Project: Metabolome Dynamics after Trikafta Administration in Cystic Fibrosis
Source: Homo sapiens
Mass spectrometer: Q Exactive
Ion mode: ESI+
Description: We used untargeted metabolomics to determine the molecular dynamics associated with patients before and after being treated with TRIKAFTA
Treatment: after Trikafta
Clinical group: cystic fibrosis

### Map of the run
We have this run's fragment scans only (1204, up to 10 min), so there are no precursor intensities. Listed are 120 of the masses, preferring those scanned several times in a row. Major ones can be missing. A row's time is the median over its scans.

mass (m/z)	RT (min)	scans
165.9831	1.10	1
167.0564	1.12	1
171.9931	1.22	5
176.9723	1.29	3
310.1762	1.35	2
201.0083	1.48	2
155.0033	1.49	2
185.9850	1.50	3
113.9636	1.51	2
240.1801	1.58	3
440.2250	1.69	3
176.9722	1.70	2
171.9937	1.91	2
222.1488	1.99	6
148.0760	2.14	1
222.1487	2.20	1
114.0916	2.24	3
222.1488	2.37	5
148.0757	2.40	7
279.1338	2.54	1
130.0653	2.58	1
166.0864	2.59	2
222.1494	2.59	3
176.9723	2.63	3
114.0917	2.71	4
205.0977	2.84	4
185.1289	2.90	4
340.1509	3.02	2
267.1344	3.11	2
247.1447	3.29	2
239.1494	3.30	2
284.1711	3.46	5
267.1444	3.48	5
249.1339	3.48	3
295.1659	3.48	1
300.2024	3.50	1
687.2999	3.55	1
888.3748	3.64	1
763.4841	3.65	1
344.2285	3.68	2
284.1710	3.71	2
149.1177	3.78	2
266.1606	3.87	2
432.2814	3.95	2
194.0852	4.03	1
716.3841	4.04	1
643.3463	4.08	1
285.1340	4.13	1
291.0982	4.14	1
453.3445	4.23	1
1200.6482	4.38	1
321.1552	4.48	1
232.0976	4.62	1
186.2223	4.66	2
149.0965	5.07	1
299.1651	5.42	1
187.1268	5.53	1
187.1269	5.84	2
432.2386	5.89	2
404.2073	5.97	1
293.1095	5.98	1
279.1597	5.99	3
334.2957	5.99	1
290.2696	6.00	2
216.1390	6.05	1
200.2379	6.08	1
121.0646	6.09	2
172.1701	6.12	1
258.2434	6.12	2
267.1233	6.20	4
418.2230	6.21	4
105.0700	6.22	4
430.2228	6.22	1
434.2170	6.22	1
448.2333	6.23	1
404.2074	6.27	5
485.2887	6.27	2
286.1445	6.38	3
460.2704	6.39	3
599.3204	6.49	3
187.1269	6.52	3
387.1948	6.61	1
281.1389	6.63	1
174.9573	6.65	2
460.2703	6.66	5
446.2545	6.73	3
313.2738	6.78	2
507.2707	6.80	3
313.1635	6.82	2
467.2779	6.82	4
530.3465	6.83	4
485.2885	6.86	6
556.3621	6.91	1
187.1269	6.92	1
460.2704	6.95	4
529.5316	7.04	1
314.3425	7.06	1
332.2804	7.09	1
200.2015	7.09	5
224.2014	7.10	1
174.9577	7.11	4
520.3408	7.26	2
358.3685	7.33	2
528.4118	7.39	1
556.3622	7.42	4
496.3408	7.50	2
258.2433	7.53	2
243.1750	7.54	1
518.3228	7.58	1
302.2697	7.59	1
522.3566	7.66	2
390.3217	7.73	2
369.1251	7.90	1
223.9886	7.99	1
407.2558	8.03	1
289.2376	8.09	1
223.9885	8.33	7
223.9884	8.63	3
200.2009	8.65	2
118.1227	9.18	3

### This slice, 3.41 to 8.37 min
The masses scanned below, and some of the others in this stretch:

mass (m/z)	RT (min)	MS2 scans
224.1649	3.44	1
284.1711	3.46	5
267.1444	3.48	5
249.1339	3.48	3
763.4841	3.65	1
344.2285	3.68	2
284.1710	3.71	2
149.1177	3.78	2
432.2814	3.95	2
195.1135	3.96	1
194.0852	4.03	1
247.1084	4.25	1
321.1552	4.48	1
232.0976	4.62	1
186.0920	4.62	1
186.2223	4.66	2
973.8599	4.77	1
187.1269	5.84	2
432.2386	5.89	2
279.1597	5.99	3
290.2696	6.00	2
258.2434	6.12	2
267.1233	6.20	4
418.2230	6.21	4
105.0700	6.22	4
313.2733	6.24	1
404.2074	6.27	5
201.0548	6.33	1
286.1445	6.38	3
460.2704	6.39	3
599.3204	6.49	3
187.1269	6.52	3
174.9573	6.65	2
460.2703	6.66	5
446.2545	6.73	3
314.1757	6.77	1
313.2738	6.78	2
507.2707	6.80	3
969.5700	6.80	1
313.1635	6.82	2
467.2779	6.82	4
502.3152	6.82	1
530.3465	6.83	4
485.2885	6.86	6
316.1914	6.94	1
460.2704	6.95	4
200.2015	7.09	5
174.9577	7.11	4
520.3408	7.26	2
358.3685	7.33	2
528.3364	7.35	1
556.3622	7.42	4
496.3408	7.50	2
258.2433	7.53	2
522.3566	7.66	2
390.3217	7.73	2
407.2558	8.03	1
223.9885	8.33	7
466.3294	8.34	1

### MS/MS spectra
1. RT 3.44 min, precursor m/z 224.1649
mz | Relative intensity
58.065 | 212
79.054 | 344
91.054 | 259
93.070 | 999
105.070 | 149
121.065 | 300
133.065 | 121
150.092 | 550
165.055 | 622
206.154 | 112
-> Ion formula C13H22NO2+; adduct and structure open. Confidence 0.99.
Peak assignments: 206.154: C13H20NO+ (loss of H2O) | 150.092: C9H12NO+ (loss of C4H10O) | 121.065: C8H9O+ | 105.070: C8H9+ | 93.070: C7H9+ | 91.054: C7H7+ | 79.054: C6H7+ | 58.065: C3H8N+

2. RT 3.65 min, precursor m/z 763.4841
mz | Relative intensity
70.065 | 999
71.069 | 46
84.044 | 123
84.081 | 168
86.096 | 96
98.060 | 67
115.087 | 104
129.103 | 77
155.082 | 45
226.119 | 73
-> Fragments with one fitting formula: 129.103 C6H13N2O+, 115.087 C5H11N2O+, 98.060 C5H8NO+, 86.096 C5H12N+, 84.081 C5H10N+, 84.044 C4H6NO+, 70.065 C4H8N+. Commonly read as 84.081 (lysine or pipecolate immonium), 70.065 (proline immonium), though other structures fit.

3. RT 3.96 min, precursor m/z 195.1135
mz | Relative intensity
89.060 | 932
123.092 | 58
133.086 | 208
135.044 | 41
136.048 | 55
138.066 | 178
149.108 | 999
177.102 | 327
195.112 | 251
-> Likely formula C10H14N2O2 ([M+H]+, ion C10H15N2O2+). Confidence 0.76.
Peak assignments: 195.112: precursor | 177.102: C10H13N2O+ (loss of H2O) | 149.108: C9H13N2+ (loss of CH2O2) | 135.044: C8H7O2+ (loss of C2H8N2) | 123.092: C7H11N2+ (loss of C3H4O2)

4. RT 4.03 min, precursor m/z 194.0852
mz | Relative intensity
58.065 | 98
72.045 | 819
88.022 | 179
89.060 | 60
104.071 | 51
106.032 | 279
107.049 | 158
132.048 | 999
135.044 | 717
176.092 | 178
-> Likely formula C7H15NO3S ([M+H]+, ion C7H16NO3S+). Confidence 0.93.
Peak assignments: 132.048: C5H10NOS+ (loss of C2H6O2) | 107.049: C7H7O+ | 106.032: C3H8NOS+ (loss of C4H8O2) | 104.071: C4H10NO2+ (loss of C3H6OS) | 89.060: C4H9O2+ | 88.022: C3H6NS+ | 72.045: C3H6NO+ | 58.065: C3H8N+
Ranked candidates for C7H15NO3S [M+H]+: CN(C)C(=S)OCCOCCO (in silico) (0.10) | CC(OCCO)SC(=O)N(C)C (in silico) (0.03) | something else (0.87)

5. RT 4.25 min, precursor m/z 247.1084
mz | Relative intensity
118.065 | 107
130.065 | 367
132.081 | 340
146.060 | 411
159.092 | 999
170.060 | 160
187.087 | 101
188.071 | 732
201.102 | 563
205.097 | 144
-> Level 2: N-Acetyltryptophan | C13H14N2O3 | [M+H]+ | CC(=O)NC(Cc1c[nH]c2ccccc12)C(=O)O.
Peak assignments: 205.097: C11H13N2O2+ (loss of C2H2O) | 201.102: C12H13N2O+ (loss of CH2O2) | 188.071: C11H10NO2+ (loss of C2H5NO) | 187.087: C11H11N2O+ (loss of C2H4O2) | 170.060: C11H8NO+ (loss of C2H7NO2) | 159.092: C10H11N2+ tryptophan immonium | 146.060: C9H8NO+ | 132.081: C9H10N+ | 130.065: C9H8N+ indolylmethyl (quinolinium) | 118.065: C8H8N+

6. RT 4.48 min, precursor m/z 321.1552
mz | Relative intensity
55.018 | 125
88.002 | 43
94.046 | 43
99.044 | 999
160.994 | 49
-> Tentative composition C14H25O8+. Confidence 0.85.
Peak assignments: 99.044: C5H7O2+ | 55.018: C3H3O+
Ranked candidates for C14H24O8 [M+H]+: C=CC(=O)OCCOCCOC(=O)OOOC(C)(C)CCC (0.16) | C=CC(=O)OCCOC(C)OC(=O)OOOC(C)(C)CCC (0.03) | something else (0.81)

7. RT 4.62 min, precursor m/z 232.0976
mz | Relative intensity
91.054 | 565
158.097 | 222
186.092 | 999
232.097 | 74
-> Likely formula C13H13NO3 ([M+H]+, ion C13H14NO3+). Confidence 0.88.
Peak assignments: 232.097: precursor | 186.092: C12H12NO+ (loss of CH2O2) | 158.097: C11H12N+ (loss of C2H2O3) | 91.054: C7H7+

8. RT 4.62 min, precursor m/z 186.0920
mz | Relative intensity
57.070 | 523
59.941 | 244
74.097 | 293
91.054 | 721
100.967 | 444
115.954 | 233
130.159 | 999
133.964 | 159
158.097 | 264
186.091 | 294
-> Ion formula C12H12NO+; adduct and structure open. Possibly formed in the source.

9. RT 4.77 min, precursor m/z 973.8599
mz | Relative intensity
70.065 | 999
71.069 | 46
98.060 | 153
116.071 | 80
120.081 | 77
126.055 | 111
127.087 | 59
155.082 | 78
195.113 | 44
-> Fragments with one fitting formula: 155.082 C7H11N2O2+, 127.087 C6H11N2O+, 126.055 C6H8NO2+, 120.081 C8H10N+, 116.071 C5H10NO2+, 98.060 C5H8NO+, 70.065 C4H8N+. Commonly read as 70.065 (proline immonium), though other structures fit.

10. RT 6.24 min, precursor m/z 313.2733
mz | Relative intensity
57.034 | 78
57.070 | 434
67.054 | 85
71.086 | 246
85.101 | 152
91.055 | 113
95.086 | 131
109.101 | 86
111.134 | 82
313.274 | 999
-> Probably MG 16:0, C19H38O4, as [M+H-H2O]+. Confidence 0.80.
Peak assignments: 313.274: precursor | 109.101: C8H13+ | 95.086: C7H11+ | 91.055: C7H7+ | 85.101: C6H13+ | 71.086: C5H11+ | 67.054: C5H7+ | 57.070: C4H9+ | 57.034: C3H5O+

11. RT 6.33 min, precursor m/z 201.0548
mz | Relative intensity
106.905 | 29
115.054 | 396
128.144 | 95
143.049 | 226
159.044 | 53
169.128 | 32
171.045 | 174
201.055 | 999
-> Ion formula C12H9O3+; adduct and structure open. Confidence 0.96.
Peak assignments: 201.055: precursor | 171.045: C11H7O2+ (loss of CH2O) | 159.044: C10H7O2+ (loss of C2H2O) | 143.049: C10H7O+ (loss of C2H2O2) | 115.054: C9H7+ (loss of C3H2O3)

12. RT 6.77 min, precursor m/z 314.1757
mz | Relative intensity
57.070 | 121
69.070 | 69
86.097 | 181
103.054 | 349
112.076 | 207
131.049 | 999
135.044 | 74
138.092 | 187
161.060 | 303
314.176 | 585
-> Ion formula C19H24NO3+; adduct and structure open. Confidence 1.00.
Peak assignments: 314.176: precursor | 161.060: C10H9O2+ | 138.092: C8H12NO+ | 135.044: C8H7O2+ | 131.049: C9H7O+ | 112.076: C6H10NO+ | 103.054: C8H7+ | 86.097: C5H12N+ | 69.070: C5H9+ | 57.070: C4H9+

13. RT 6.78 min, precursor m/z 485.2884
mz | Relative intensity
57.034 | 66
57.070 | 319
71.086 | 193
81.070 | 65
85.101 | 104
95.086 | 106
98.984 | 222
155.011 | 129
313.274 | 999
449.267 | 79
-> Tentatively the lipid LPG 16:0 (C22H45O9P, [M+H]+). Confidence 0.67.
Peak assignments: 449.267: C22H42O7P+ (loss of 2 H2O) | 313.274: C19H37O3+ | 155.011: C3H8O5P+ | 98.984: H4O4P+ | 95.086: C7H11+ | 85.101: C6H13+ | 81.070: C6H9+ | 71.086: C5H11+ | 57.070: C4H9+ | 57.034: C3H5O+

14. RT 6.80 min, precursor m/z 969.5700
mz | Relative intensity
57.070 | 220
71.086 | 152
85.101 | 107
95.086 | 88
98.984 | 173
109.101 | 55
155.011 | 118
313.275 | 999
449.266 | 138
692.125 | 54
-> Appears at about the same time as scan 13, and the two masses fit one molecule, C22H45O9P, as [M+H]+ there and [2M+H]+ here. That would make the ion C44H91O18P2+.
Peak assignments: 449.266: C22H42O7P+ | 313.275: C19H37O3+ | 155.011: C3H8O5P+ | 109.101: C8H13+ | 98.984: H4O4P+ | 95.086: C7H11+ | 85.101: C6H13+ | 71.086: C5H11+ | 57.070: C4H9+

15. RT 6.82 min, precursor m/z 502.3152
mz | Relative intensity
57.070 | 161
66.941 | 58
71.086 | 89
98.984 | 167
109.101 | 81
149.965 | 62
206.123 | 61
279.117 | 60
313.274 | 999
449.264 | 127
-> Appears at about the same time as scan 13, and together they fit one molecule, C22H45O9P, as [M+H]+ there and [M+NH4]+ here. Probably LPG 16:0, C22H45O9P, as [M+NH4]+. Confidence 0.73.
Peak assignments: 313.274: C19H37O3+ | 109.101: C8H13+ | 98.984: H4O4P+ | 71.086: C5H11+ | 57.070: C4H9+

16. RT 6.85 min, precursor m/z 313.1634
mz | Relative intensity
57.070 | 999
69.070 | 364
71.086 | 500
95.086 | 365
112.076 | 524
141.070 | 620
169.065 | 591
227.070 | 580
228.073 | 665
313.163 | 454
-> [M+H]+ of C19H21NO3; best candidate, uncertain: Piperettine, O=C(C=CC=CC=Cc1ccc2c(c1)OCO2)N1CCCCC1. The selected precursor is its M+1 isotope peak. Confidence 0.65.

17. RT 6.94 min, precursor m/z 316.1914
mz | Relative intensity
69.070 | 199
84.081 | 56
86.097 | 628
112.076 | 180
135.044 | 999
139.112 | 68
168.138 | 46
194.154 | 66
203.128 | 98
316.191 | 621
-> [M+H]+ of C19H25NO3. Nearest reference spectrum piperettine, O=C(CCCCC=Cc1ccc2c(c1)OCO2)N1CCCCC1; the fit is partial, so an isomer is as likely.
Peak assignments: 316.191: precursor | 194.154: C12H20NO+ | 135.044: C8H7O2+ | 112.076: C6H10NO+ | 86.097: C5H12N+ | 84.081: C5H10N+

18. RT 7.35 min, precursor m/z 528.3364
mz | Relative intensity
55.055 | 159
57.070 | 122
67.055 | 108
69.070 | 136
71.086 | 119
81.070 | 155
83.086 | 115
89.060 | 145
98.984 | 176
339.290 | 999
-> Fragments with one fitting formula: 89.060 C4H9O2+, 83.086 C6H11+, 81.070 C6H9+, 71.086 C5H11+, 69.070 C5H9+, 67.055 C5H7+, 57.070 C4H9+, 55.055 C4H7+.

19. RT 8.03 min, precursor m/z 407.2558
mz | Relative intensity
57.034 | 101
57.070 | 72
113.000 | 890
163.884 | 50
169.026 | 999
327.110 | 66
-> Likely formula C20H39O6P ([M+H]+, ion C20H40O6P+). Confidence 0.81.
Peak assignments: 169.026: C4H10O5P+ | 113.000: CH6O4P+ | 57.070: C4H9+ | 57.034: C3H5O+
Ranked candidates: CCCCCCCCCCCCCCCC(=O)OCC1COP(=O)(OC)O1 as [M+H]+ (in silico) (0.16) | CCCCCCCCCCCCCCCC(=O)OCC(O)COP(=O)(O)OC as [M+H-H2O]+ (0.09) | something else (0.75)

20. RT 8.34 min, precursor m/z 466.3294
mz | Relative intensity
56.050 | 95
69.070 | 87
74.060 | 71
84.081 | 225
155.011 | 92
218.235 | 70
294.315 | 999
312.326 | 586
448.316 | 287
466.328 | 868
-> Likely formula C23H48NO6P ([M+H]+, ion C23H49NO6P+). Confidence 0.93.
Peak assignments: 466.328: precursor | 312.326: C20H42NO+ | 294.315: C20H40N+ | 155.011: C3H8O5P+ | 84.081: C5H10N+ | 74.060: C3H8NO+ | 69.070: C5H9+ | 56.050: C3H6N+

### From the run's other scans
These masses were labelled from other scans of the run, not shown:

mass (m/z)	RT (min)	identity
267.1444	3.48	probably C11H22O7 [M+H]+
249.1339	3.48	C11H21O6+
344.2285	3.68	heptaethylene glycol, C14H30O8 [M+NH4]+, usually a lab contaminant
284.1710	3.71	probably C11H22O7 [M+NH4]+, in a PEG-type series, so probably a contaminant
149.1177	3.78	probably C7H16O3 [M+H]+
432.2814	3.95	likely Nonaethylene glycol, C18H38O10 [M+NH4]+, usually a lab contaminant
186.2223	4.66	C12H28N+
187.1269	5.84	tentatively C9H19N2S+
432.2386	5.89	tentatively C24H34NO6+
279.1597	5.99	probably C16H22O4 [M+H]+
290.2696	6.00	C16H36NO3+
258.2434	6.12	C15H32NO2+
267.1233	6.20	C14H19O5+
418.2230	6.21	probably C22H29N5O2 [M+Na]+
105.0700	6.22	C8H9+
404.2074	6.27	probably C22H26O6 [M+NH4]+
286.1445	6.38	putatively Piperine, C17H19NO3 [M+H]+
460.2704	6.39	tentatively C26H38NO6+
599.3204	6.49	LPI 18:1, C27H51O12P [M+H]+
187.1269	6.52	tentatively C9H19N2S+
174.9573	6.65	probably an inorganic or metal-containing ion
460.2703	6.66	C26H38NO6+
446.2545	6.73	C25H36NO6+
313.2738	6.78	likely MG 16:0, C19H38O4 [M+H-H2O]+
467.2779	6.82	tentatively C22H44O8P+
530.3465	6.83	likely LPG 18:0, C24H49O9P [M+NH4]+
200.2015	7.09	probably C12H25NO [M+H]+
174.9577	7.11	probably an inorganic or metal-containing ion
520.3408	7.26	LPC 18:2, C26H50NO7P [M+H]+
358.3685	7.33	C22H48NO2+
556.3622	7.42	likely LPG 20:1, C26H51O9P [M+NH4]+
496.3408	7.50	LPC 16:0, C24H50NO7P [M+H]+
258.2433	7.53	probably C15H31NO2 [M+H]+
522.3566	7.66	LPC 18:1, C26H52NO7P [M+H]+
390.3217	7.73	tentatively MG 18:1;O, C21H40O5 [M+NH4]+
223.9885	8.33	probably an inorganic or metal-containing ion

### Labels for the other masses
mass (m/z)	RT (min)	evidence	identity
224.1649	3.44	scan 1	C13H22NO2+
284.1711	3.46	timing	probably [M+NH4]+ of the molecule that gives 267.1444 (C11H22O7)
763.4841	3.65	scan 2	unknown
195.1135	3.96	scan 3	probably C10H14N2O2 [M+H]+
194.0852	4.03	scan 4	probably C7H15NO3S [M+H]+
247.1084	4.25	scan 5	putatively N-Acetyltryptophan, C13H14N2O3 [M+H]+
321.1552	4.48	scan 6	tentatively C14H25O8+
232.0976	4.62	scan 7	probably C13H13NO3 [M+H]+
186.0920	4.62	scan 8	probably C12H12NO+
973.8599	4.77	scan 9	unknown
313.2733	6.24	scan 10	likely MG 16:0, C19H38O4 [M+H-H2O]+
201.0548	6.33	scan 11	C12H9O3+
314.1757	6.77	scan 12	C19H24NO3+
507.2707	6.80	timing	probably [M+Na]+ of the molecule that gives 502.3152 (likely LPG 16:0)
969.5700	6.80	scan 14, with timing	probably [2M+H]+ of the molecule that gives 502.3152 (likely LPG 16:0)
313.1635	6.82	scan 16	perhaps an isotope peak of C19H22NO3+
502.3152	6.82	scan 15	likely LPG 16:0, C22H45O9P [M+NH4]+
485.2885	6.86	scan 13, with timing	probably [M+H]+ of the molecule that gives 502.3152 (likely LPG 16:0)
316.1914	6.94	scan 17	tentatively piperettine or an isomer, C19H25NO3 [M+H]+
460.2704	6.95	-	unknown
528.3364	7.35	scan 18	unknown
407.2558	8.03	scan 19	probably C20H39O6P [M+H]+
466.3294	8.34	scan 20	probably C23H48NO6P [M+H]+

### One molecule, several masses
- At 3.48 min, 2 masses probably come from one molecule, C11H22O7: 267.1444 [M+H]+ and 284.1711 [M+NH4]+.
- At 6.82 min, 4 masses probably come from one molecule, likely LPG 16:0 (C22H45O9P): 502.3152 [M+NH4]+, 485.2885 [M+H]+, 507.2707 [M+Na]+ and 969.5700 [2M+H]+.